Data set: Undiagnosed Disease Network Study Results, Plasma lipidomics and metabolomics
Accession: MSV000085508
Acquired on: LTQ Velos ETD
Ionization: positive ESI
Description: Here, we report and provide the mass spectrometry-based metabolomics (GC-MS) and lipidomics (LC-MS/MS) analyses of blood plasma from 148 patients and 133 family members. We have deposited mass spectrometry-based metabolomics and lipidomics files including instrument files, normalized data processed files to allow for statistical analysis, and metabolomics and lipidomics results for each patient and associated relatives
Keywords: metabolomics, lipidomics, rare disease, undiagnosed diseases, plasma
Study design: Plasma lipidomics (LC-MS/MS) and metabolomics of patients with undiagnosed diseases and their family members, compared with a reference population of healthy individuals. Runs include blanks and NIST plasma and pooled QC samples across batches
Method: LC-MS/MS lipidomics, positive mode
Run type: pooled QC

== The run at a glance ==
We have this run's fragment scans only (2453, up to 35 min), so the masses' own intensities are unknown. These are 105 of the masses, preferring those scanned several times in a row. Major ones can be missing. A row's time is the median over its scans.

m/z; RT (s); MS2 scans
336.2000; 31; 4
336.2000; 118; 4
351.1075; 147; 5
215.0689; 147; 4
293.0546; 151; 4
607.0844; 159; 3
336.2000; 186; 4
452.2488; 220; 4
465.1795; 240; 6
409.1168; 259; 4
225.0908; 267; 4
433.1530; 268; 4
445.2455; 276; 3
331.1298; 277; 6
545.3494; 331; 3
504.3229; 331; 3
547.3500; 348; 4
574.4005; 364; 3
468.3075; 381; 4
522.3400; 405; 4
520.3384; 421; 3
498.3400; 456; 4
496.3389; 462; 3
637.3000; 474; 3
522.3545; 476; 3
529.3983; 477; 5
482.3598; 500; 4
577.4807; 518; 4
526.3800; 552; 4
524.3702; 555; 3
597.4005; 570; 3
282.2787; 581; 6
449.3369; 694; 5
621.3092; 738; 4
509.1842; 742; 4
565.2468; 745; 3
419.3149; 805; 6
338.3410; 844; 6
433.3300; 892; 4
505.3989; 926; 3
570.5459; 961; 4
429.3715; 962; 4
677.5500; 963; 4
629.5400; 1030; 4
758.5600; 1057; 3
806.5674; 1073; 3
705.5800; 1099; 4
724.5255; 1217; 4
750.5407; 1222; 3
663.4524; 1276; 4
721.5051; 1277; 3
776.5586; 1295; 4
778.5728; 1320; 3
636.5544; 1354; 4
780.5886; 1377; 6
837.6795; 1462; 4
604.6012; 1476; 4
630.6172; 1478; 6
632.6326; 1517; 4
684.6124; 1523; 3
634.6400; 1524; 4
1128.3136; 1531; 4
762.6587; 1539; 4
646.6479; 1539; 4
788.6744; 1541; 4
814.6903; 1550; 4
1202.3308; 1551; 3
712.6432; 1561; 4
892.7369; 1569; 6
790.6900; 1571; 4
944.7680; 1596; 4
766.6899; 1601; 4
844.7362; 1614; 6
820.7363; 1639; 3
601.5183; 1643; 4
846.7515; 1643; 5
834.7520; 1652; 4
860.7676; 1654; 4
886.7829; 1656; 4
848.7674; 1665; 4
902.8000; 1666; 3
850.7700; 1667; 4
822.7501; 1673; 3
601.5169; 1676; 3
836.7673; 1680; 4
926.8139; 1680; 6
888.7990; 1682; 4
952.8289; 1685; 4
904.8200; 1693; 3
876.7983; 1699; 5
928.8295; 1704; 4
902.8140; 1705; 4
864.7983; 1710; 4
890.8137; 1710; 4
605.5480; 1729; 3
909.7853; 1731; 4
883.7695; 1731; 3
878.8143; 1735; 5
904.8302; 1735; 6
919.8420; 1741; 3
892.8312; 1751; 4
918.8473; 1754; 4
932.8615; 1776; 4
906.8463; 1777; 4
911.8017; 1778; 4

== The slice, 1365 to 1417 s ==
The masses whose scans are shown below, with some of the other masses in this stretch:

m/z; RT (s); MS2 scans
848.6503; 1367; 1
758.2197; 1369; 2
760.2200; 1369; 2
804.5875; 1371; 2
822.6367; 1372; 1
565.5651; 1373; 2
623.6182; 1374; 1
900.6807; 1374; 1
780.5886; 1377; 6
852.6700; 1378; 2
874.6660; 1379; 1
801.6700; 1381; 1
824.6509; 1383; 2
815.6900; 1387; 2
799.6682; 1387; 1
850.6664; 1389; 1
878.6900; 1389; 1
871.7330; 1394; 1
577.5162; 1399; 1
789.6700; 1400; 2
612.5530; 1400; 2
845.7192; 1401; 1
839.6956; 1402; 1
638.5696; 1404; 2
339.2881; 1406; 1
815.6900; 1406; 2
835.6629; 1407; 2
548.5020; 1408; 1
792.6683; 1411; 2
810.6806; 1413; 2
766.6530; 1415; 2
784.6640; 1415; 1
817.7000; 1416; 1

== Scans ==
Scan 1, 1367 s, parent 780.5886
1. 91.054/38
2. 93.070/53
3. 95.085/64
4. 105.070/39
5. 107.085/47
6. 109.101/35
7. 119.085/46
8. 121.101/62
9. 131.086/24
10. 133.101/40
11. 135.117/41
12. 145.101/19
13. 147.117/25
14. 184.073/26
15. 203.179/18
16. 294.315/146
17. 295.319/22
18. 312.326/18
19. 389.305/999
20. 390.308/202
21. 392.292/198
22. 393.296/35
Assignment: Ion formula C45H83NO7P+; adduct and structure open. Estimated probability 1.00.
Annotated peaks:
93.070: C7H9+
95.085: C7H11+
107.085: C8H11+
119.085: C9H11+
121.101: C9H13+
135.117: C10H15+
294.315: C20H40N+
389.305: C25H41O3+

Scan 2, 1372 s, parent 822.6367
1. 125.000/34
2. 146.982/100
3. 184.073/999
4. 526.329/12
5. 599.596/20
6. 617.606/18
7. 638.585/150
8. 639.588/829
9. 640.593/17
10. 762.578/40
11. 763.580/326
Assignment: A weak lead: PC O-40:5, C48H88NO7P, [M+H]+. Estimated probability 0.56.
Annotated peaks:
184.073: C5H15NO4P+
638.585: C43H76NO2+ (loss of C5H13O5P)

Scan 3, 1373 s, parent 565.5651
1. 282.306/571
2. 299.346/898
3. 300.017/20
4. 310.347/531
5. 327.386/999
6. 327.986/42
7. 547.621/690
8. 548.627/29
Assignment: Best ion formula, uncertain: C36H73N2O2+. A better scan would help confirm this. Much of the strong signal is not assigned to this ion.

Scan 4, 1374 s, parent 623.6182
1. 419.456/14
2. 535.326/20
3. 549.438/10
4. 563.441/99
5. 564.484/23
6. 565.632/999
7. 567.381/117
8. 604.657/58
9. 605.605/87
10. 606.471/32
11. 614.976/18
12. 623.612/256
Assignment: Likely inorganic or metal-containing ion. A better scan would help confirm this. Estimated probability 0.78.

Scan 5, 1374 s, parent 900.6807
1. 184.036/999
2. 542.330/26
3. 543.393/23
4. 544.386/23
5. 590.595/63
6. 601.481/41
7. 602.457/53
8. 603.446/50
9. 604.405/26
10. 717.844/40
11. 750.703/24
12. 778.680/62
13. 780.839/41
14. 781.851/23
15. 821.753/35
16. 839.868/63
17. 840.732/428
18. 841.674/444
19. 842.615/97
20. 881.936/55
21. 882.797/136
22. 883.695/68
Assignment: A weak lead: PC O-46:8, C54H94NO7P, [M+H]+. A better scan would help confirm this. Estimated probability 0.68.
Annotated peaks:
184.036: C4H11NO5P+

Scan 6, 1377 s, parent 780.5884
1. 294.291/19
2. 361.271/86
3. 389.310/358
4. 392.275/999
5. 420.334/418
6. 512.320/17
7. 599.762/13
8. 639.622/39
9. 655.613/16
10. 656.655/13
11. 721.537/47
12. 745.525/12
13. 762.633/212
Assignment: Best ion formula, uncertain: C45H83NO7P+.

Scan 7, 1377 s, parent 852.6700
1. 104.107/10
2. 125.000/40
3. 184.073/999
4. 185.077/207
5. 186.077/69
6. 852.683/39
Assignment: A weak lead: PC O-42:5, C50H92NO7P, [M+H]+. The selected precursor is its M+2 isotope peak. Estimated probability 0.69.

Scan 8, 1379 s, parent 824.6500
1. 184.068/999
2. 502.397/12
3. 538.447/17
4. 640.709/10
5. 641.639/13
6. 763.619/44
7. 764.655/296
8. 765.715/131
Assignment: Best ion formula, uncertain: C48H91NO7P+. Much of the strong signal is not assigned to this ion.

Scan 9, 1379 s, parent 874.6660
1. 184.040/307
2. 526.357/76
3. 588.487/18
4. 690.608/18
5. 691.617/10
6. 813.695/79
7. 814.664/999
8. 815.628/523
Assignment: Best ion formula, uncertain: C52H93NO7P+. A better scan would help confirm this.

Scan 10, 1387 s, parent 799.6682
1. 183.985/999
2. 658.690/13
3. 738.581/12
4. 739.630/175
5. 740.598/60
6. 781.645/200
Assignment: Best ion formula, uncertain: C46H92N2O6P+. A better scan would help confirm this. Much of the strong signal is not assigned to this ion.

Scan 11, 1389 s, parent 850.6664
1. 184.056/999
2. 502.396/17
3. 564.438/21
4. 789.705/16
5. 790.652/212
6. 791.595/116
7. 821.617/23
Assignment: Best ion formula, uncertain: C50H93NO7P+. A better scan would help confirm this.

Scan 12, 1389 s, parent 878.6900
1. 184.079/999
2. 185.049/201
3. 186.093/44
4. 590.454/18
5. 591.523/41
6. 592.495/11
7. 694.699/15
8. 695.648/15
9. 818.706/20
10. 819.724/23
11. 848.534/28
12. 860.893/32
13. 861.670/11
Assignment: Best ion formula, uncertain: C52H95NO7P+. The selected precursor is its M+2 isotope peak.

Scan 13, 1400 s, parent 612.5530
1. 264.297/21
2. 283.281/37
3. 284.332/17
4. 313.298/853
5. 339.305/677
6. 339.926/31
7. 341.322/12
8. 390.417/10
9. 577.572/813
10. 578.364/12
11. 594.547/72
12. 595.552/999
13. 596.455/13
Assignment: Ion formula C37H74NO5+; adduct and structure open. Estimated probability 0.92. Likely class: Glycerolipids. A better scan would help confirm this.
Annotated peaks:
594.547: C37H72NO4+ (loss of H2O)

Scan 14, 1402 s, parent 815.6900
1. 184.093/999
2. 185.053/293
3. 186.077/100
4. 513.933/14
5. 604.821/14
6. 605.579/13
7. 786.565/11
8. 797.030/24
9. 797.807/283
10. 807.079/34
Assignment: Best ion formula, uncertain: C47H94N2O6P+. The selected precursor is its M+2 isotope peak.

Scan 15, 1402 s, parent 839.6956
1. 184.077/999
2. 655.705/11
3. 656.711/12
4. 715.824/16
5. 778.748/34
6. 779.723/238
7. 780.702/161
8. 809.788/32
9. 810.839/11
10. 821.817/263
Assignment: A weak lead: SM 44:3;O2, C49H95N2O6P, [M+H]+. Estimated probability 0.61.
Annotated peaks:
780.702: C48H95NO4P+ (loss of CHNO2)

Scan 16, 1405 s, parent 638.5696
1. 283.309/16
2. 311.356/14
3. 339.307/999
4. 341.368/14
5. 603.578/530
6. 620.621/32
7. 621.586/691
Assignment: Likely inorganic or metal-containing ion. Estimated probability 0.80.

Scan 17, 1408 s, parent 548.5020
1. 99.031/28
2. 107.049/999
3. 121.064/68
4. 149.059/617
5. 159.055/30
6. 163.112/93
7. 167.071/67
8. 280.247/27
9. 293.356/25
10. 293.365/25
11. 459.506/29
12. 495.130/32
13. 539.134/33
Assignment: [M+NH4]+ of C35H62O3; probably Irganox 1076, CCCCCCCCCCCCCCCCCCOC(=O)CCc1cc(C(C)(C)C)c(O)c(C(C)(C)C)c1 or a near isomer. Estimated probability 0.80. Likely class: Fatty Acyls.
Annotated peaks:
107.049: C7H7O+
121.064: C8H9O+
149.059: C9H9O2+
163.112: C11H15O+
167.071: C9H11O3+

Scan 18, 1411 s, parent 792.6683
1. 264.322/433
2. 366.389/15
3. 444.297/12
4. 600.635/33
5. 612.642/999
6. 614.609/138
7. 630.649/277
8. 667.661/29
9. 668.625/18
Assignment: Likely the lipid HexCer 42:2;O2 (C48H91NO8, [M+H-H2O]+). A better scan would help confirm this. Estimated probability 0.76.
Annotated peaks:
612.642: C43H82N+ (loss of C5H8O7)
614.609: C38H80NO4+ (loss of C10H10O3)

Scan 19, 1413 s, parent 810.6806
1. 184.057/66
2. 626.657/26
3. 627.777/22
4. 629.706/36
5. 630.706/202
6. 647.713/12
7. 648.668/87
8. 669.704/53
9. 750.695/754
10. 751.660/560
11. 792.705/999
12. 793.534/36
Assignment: Best ion formula, uncertain: C48H92NO8+. A better scan would help confirm this. Much of the strong signal is not assigned to this ion.

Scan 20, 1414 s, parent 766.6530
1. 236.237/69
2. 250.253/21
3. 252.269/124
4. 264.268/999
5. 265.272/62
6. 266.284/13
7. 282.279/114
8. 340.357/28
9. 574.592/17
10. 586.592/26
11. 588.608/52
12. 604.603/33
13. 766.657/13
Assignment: Ion formula C46H88NO7+; adduct and structure open. Estimated probability 1.00. Likely class: Sphingolipids.
Annotated peaks:
236.237: C16H30N+
252.269: C17H34N+
264.268: C18H34N+
282.279: C18H36NO+
588.608: C40H78NO+ (loss of C6H10O6)
766.657: C46H88NO7+ (precursor)

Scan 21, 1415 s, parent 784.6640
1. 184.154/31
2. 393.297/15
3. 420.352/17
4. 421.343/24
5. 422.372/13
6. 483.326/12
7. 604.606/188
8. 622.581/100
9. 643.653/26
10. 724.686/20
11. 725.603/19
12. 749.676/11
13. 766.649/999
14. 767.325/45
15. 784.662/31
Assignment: Best ion formula, uncertain: C46H90NO8+. A better scan would help confirm this.

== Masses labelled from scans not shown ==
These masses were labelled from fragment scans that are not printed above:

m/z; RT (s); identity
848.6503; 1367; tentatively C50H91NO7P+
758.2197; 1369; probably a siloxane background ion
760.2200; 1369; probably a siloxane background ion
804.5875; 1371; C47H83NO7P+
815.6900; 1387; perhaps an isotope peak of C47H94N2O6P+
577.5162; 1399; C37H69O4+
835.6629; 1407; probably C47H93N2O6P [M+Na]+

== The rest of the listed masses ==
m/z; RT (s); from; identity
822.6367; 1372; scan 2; tentatively PC O-40:5, C48H88NO7P [M+H]+
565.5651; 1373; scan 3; tentatively C36H73N2O2+ (the spectrum may be mixed)
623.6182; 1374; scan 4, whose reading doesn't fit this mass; no label
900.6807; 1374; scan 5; tentatively PC O-46:8, C54H94NO7P [M+H]+
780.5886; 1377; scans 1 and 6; C45H83NO7P+
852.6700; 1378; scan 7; perhaps an isotope peak of C50H93NO7P+
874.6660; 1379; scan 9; tentatively C52H93NO7P+
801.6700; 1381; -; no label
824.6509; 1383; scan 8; tentatively C48H91NO7P+ (the spectrum may be mixed)
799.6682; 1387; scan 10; tentatively C46H92N2O6P+ (the spectrum may be mixed)
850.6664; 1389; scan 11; tentatively C50H93NO7P+
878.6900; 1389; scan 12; perhaps an isotope peak of C52H95NO7P+
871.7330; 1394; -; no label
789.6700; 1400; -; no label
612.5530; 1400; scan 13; probably C37H74NO5+
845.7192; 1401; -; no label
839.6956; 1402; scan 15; tentatively SM 44:3;O2, C49H95N2O6P [M+H]+
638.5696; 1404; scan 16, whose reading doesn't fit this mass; no label
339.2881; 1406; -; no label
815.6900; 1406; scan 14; perhaps an isotope peak of C47H94N2O6P+
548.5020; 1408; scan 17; likely Irganox 1076 or an isomer, C35H62O3 [M+NH4]+, usually a lab contaminant
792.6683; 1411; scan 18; likely HexCer 42:2;O2, C48H91NO8 [M+H-H2O]+
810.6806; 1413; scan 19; tentatively C48H92NO8+ (the spectrum may be mixed)
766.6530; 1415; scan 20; C46H88NO7+
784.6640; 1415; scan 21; tentatively C46H90NO8+
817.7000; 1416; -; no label